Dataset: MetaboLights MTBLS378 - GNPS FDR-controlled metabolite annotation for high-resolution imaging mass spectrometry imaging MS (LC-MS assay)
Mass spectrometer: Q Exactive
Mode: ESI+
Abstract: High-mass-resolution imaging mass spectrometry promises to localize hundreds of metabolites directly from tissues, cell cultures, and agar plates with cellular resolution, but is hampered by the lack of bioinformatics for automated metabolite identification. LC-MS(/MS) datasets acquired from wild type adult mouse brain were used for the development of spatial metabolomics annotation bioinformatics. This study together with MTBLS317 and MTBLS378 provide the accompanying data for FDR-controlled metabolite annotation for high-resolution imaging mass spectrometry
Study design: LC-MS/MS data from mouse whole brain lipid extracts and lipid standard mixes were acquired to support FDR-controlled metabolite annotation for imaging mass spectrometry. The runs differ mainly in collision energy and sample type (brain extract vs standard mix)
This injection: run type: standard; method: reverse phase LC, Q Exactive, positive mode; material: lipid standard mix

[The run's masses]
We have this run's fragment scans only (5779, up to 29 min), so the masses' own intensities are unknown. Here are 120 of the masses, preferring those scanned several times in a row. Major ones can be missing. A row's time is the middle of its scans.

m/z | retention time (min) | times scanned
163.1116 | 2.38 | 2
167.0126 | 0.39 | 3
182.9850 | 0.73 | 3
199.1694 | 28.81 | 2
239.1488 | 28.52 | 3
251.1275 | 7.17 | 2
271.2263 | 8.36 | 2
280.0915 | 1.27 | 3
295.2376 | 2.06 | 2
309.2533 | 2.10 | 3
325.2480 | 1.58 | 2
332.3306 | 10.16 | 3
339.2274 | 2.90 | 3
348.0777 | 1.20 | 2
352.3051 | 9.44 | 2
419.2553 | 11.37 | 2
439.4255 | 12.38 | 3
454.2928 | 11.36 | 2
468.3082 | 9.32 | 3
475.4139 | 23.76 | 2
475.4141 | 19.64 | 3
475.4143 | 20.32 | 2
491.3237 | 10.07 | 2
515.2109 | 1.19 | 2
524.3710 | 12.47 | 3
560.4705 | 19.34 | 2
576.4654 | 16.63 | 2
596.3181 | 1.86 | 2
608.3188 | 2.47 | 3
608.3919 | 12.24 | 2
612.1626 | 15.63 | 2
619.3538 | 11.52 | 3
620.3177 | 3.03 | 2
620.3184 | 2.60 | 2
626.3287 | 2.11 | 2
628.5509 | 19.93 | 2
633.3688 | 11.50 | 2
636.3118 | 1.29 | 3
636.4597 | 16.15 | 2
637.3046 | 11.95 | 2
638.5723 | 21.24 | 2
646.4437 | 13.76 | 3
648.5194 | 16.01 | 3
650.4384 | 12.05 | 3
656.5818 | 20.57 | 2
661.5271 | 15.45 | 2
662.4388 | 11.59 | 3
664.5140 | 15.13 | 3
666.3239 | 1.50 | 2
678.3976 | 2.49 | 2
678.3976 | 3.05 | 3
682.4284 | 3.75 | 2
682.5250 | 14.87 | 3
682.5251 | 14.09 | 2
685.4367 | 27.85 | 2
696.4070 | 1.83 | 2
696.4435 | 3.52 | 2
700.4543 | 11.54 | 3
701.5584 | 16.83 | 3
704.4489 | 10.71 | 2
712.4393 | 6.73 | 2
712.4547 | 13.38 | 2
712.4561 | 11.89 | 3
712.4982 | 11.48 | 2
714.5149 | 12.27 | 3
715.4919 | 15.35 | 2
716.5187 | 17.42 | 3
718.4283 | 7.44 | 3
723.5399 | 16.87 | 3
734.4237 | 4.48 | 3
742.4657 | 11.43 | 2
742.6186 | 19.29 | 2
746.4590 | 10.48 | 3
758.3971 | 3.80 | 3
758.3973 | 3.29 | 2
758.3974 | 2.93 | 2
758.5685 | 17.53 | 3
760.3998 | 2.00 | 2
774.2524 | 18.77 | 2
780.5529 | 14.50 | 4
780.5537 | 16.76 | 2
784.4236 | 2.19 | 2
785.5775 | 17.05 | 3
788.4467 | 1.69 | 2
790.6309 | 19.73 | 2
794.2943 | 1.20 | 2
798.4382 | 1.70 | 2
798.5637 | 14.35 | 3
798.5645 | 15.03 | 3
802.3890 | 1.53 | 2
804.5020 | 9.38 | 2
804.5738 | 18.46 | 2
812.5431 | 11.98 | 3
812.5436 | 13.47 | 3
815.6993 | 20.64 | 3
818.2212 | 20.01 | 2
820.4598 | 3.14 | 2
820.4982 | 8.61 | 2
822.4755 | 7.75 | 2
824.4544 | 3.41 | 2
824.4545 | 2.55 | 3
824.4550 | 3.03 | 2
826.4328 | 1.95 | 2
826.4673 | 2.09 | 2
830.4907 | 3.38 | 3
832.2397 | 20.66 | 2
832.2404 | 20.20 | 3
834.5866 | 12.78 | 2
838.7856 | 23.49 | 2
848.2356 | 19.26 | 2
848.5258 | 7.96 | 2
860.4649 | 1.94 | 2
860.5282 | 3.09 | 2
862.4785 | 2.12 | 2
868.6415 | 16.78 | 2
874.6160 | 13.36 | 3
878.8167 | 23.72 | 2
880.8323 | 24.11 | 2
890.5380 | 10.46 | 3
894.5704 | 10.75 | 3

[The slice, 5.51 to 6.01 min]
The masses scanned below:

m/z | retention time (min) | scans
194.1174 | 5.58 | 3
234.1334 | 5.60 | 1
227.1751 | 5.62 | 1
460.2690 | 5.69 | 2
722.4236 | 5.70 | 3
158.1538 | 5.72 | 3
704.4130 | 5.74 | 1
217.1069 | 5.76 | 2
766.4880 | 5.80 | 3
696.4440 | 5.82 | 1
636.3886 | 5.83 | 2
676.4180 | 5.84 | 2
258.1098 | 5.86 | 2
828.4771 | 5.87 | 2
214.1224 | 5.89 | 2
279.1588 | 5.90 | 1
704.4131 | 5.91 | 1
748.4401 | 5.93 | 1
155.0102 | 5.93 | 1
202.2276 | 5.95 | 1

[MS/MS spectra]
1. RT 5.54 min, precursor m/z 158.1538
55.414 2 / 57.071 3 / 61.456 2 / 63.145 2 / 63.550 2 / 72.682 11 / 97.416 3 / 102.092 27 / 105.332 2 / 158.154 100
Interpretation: Likely formula C9H19NO ([M+H]+, ion C9H20NO+). (p = 0.98).
Assigned peaks:
- 57.071 C4H9+
- 102.092 C5H12NO+ loss of C4H8
- 158.154 precursor

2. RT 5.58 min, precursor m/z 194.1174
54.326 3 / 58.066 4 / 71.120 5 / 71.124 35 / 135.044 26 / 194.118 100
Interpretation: Ion formula C11H16NO2+; adduct and structure open.

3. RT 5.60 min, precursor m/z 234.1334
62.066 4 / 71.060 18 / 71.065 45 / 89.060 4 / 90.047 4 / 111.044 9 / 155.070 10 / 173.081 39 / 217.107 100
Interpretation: Ion formula C10H20NO5+; adduct and structure open.

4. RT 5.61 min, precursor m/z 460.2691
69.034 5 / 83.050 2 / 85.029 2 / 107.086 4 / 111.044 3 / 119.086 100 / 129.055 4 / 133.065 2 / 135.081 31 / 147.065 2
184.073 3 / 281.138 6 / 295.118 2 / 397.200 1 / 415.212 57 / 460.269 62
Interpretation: By mass alone: 119.086 C9H11+, 69.034 C4H5O+.

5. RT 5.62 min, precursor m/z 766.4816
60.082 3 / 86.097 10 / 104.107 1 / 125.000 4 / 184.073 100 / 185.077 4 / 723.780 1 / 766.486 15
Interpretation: Tentative composition C38H73NO12P+. (p = 0.66).
Candidates, with the chance of each:
- CCCCCCCCCCOC(=O)CCCC(=O)OCC(COP(=O)([O-])OCC[N+](C)(C)C)OC(=O)CCCC(=O)OCCCCCCCCCC as [M+H]+, p=0.17
- CCCCCCCOC(=O)CCCCCCC(=O)OCC(COP(=O)(O)OCC[N+](C)(C)C)OC(=O)CCCCCCC(=O)OCCCCCCC as [M]+, p=0.09
- other, p=0.74
Assigned peaks:
- 86.097 C5H12N+
- 766.486 precursor

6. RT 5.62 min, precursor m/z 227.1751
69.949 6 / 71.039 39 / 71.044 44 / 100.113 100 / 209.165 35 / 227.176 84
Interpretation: Likely formula C12H22N2O2 ([M+H]+, ion C12H23N2O2+). (p = 0.83).
Assigned peaks:
- 100.113 C6H14N+
- 209.165 C12H21N2O+ loss of H2O
- 227.176 precursor

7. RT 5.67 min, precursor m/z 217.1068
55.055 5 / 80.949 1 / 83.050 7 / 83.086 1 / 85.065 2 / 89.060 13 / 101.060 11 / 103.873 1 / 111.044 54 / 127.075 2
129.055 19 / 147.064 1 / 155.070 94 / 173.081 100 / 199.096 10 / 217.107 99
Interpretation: Tentatively Lactone G (AA-DEG), O=C1CCCCC(=O)OCCOCCO1 (C10H16O5, [M+H]+). (p = 0.62).
Candidates for C10H16O5 [M+H]+, with the chance of each:
- Lactone G (AA-DEG), O=C1CCCCC(=O)OCCOCCO1, p=0.62
- other, p=0.38
Assigned peaks:
- 55.055 C4H7+
- 83.050 C5H7O+
- 89.060 C4H9O2+
- 101.060 C5H9O2+
- 111.044 C6H7O2+
- 129.055 C6H9O3+ loss of C4H8O2
- 155.070 C8H11O3+ loss of C2H6O2
- 173.081 C8H13O4+ loss of C2H4O
- 217.107 precursor

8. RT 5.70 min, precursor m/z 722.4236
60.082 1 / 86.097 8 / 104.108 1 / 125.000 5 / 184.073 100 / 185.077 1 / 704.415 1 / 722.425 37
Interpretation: Formula candidates: C35H65NO12P+ 0.87. Top candidate: [M+H]+ of C35H64NO12P. By mass alone: 86.097 C5H12N+.

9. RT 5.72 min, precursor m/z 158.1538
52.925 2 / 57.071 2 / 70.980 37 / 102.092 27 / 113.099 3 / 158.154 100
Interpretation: Likely formula C9H19NO ([M+H]+, ion C9H20NO+).

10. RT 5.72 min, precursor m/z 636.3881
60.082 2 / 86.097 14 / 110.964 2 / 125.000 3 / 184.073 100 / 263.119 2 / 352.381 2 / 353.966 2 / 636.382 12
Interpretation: Tentative composition C31H59NO10P+.
Assigned peaks:
- 86.097 C5H12N+

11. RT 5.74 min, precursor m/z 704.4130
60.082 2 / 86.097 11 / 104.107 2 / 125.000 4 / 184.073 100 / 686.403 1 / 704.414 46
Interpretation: Tentative composition C35H63NO11P+.
Assigned peaks:
- 86.097 C5H12N+
- 704.414 precursor

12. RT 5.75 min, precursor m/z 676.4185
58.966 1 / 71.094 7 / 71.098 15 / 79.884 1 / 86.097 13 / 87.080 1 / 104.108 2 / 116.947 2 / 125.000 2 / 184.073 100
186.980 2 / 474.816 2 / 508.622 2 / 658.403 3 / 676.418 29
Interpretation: Probably PC 26:3;O2, C34H62NO10P, as [M+H]+. (p = 0.84).
Assigned peaks:
- 86.097 C5H12N+
- 676.418 precursor

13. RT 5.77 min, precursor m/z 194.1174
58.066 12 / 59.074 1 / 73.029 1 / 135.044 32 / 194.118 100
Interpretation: [M]+ of C11H16NO2; a weak lead is (4-carboxyphenyl)methyl-trimethylazanium, C[N+](C)(C)Cc1ccc(C(=O)O)cc1 or something close to it. (p = 0.52).
Candidates for C11H16NO2 [M]+, with the chance of each:
- (4-carboxyphenyl)methyl-trimethylazanium, C[N+](C)(C)Cc1ccc(C(=O)O)cc1, p=0.35
- (3-carboxyphenyl)methyl-trimethylazanium, C[N+](C)(C)Cc1cccc(C(=O)O)c1, p=0.06
- other, p=0.59
Assigned peaks:
- 58.066 C3H8N+
- 135.044 C8H7O2+ loss of C3H9N
- 194.118 precursor

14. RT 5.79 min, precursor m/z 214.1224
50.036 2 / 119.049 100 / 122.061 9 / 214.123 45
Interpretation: Ion formula C14H16NO+; adduct and structure open. (p = 0.99).
Assigned peaks:
- 119.049 C8H7O+ loss of C6H9N
- 122.061 C7H8NO+ loss of C7H8
- 214.123 precursor

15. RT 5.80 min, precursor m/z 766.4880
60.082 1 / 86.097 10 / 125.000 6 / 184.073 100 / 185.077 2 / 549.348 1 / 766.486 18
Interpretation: Tentative composition C38H73NO12P+. (p = 0.66).
Candidates, with the chance of each:
- CCCCCCCCCCOC(=O)CCCC(=O)OCC(COP(=O)([O-])OCC[N+](C)(C)C)OC(=O)CCCC(=O)OCCCCCCCCCC as [M+H]+, p=0.17
- CCCCCCCOC(=O)CCCCCCC(=O)OCC(COP(=O)(O)OCC[N+](C)(C)C)OC(=O)CCCCCCC(=O)OCCCCCCC as [M]+, p=0.09
- other, p=0.74
Assigned peaks:
- 86.097 C5H12N+
- 766.486 precursor

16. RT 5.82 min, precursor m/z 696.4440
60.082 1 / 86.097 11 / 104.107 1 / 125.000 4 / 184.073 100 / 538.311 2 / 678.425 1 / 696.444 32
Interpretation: Formula candidates: C34H67NO11P+ 0.74; C39H63NNaO8+ 0.11. Top candidate: [M+H]+ of C34H66NO11P. By mass alone: 86.097 C5H12N+.

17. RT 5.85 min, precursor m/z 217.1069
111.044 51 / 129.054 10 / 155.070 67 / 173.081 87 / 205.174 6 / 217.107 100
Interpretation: Tentatively Lactone G (AA-DEG), O=C1CCCCC(=O)OCCOCCO1 (C10H16O5, [M+H]+). This scan alone may not settle the call. (p = 0.58).
Candidates for C10H16O5 [M+H]+, with the chance of each:
- Lactone G (AA-DEG), O=C1CCCCC(=O)OCCOCCO1, p=0.58
- other, p=0.42
Assigned peaks:
- 111.044 C6H7O2+
- 129.054 C6H9O3+ loss of C4H8O2
- 155.070 C8H11O3+ loss of C2H6O2
- 173.081 C8H13O4+ loss of C2H4O
- 217.107 precursor

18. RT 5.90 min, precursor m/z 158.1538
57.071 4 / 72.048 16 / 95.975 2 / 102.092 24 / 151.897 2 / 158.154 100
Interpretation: Likely formula C9H19NO ([M+H]+, ion C9H20NO+). (p = 0.89).
Assigned peaks:
- 57.071 C4H9+
- 102.092 C5H12NO+ loss of C4H8
- 158.154 precursor

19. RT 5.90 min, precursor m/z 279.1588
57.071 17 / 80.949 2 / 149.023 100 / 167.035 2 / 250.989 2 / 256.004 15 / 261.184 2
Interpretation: [M+H]+ of C16H22O4; a weak lead is Dibutyl phthalate, CCCCOC(=O)c1ccccc1C(=O)OCCCC or something close to it. (p = 0.54).
Assigned peaks:
- 57.071 C4H9+
- 149.023 C8H5O3+

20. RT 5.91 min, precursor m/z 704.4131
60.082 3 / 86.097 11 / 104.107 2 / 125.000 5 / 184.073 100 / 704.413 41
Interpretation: Tentative composition C35H63NO11P+.
Assigned peaks:
- 86.097 C5H12N+
- 704.413 precursor

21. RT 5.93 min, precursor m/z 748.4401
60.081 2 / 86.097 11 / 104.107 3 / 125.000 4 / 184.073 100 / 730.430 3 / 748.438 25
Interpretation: Formula candidates: C37H67NO12P+ 0.61; C42H63NNaO9+ 0.27. Top candidate: [M+H]+ of C37H66NO12P. By mass alone: 86.097 C5H12N+.

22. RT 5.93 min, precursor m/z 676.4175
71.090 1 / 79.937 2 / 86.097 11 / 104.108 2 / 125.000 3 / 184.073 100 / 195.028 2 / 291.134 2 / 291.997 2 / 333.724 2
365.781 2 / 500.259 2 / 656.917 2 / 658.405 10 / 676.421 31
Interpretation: Probably PC 26:3;O2, C34H62NO10P, as [M+H]+. (p = 0.85).
Assigned peaks:
- 86.097 C5H12N+
- 676.421 precursor

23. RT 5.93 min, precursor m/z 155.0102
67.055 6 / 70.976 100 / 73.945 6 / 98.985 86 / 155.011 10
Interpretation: Likely formula C3H7O5P ([M+H]+, ion C3H8O5P+). Some main peaks are unassigned, so the spectrum may be mixed.

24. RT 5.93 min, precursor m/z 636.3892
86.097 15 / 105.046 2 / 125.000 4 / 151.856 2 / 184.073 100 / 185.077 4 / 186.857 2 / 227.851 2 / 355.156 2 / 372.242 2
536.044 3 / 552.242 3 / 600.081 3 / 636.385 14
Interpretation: Tentative composition C31H59NO10P+.
Assigned peaks:
- 86.097 C5H12N+
- 636.385 precursor

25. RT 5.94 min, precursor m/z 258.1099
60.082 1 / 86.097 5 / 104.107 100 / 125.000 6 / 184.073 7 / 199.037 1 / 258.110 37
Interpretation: Neutral formula C8H20NO6P ([M+H]+); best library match Glycero-3-phosphocholine, SMILES O=P([O-])(OCC[N+](C)(C)C)OCC(O)CO.
Assigned peaks:
- 60.082 C3H10N+
- 86.097 C5H12N+
- 104.107 C5H14NO+
- 199.037 C5H12O6P+ loss of C3H9N
- 258.110 precursor

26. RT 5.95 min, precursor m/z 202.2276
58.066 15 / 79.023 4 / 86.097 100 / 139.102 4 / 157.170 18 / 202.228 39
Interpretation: Ion formula C11H28N3+; adduct and structure open. (p = 1.00). Class: Organonitrogen compounds.
Candidates for C11H27N3 [M+H]+, with the chance of each:
- 2,6,10-Trimethyl-2,6,10-triazaundecane, CN(C)CCCN(C)CCCN(C)C, p=0.37
- other, p=0.63
Assigned peaks:
- 58.066 C3H8N+
- 86.097 C5H12N+
- 157.170 C9H21N2+ loss of C2H7N
- 202.228 precursor

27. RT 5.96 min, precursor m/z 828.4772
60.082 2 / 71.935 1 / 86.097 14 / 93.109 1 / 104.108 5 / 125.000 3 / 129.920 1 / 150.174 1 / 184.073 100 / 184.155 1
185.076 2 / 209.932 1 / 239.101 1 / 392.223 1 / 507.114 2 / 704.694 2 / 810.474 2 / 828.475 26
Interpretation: By mass alone: 104.108 C5H14NO+, 86.097 C5H12N+.

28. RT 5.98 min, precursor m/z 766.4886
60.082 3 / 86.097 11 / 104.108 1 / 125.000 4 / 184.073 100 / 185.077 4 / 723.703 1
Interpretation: Tentative composition C38H73NO12P+. (p = 0.66).
Candidates, with the chance of each:
- CCCCCCCCCCOC(=O)CCCC(=O)OCC(COP(=O)([O-])OCC[N+](C)(C)C)OC(=O)CCCC(=O)OCCCCCCCCCC as [M+H]+, p=0.17
- CCCCCCCOC(=O)CCCCCCC(=O)OCC(COP(=O)(O)OCC[N+](C)(C)C)OC(=O)CCCCCCC(=O)OCCCCCCC as [M]+, p=0.09
- other, p=0.74
Assigned peaks:
- 86.097 C5H12N+

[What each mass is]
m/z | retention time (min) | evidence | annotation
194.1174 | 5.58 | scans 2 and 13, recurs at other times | tentatively (4-carboxyphenyl)methyl-trimethylazanium or an isomer, C11H16NO2 [M]+, usually a lab contaminant (perhaps background, or a peak's tail)
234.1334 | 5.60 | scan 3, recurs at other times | probably C10H20NO5+ (perhaps background, or a peak's tail)
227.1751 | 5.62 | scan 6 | probably C12H22N2O2 [M+H]+
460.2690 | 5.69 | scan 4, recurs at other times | unknown (perhaps background, or a peak's tail)
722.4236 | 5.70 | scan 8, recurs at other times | unknown (perhaps background, or a peak's tail)
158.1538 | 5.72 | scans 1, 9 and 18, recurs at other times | probably C9H19NO [M+H]+ (perhaps background, or a peak's tail)
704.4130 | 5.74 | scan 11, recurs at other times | tentatively C35H63NO11P+ (perhaps background, or a peak's tail)
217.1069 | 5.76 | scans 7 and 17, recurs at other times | tentatively Lactone G (AA-DEG), C10H16O5 [M+H]+, usually a lab contaminant (perhaps background, or a peak's tail)
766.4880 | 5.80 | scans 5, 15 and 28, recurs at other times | tentatively C38H73NO12P+ (perhaps background, or a peak's tail)
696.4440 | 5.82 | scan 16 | unknown
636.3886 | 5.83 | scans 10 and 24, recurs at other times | tentatively C31H59NO10P+ (perhaps background, or a peak's tail)
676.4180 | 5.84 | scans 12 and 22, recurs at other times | likely PC 26:3;O2, C34H62NO10P [M+H]+ (perhaps background, or a peak's tail)
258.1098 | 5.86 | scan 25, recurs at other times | putatively Glycero-3-phosphocholine, C8H20NO6P [M+H]+ (perhaps background, or a peak's tail)
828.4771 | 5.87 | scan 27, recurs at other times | unknown (perhaps background, or a peak's tail)
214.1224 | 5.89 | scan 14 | C14H16NO+
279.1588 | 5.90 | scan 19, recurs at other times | tentatively Dibutyl phthalate or an isomer, C16H22O4 [M+H]+, usually a lab contaminant (perhaps background, or a peak's tail)
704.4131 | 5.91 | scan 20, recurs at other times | tentatively C35H63NO11P+ (perhaps background, or a peak's tail)
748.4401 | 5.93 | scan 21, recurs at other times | unknown (perhaps background, or a peak's tail)
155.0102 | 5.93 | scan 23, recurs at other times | probably C3H7O5P [M+H]+ (the spectrum may be mixed) (perhaps background, or a peak's tail)
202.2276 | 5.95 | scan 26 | C11H28N3+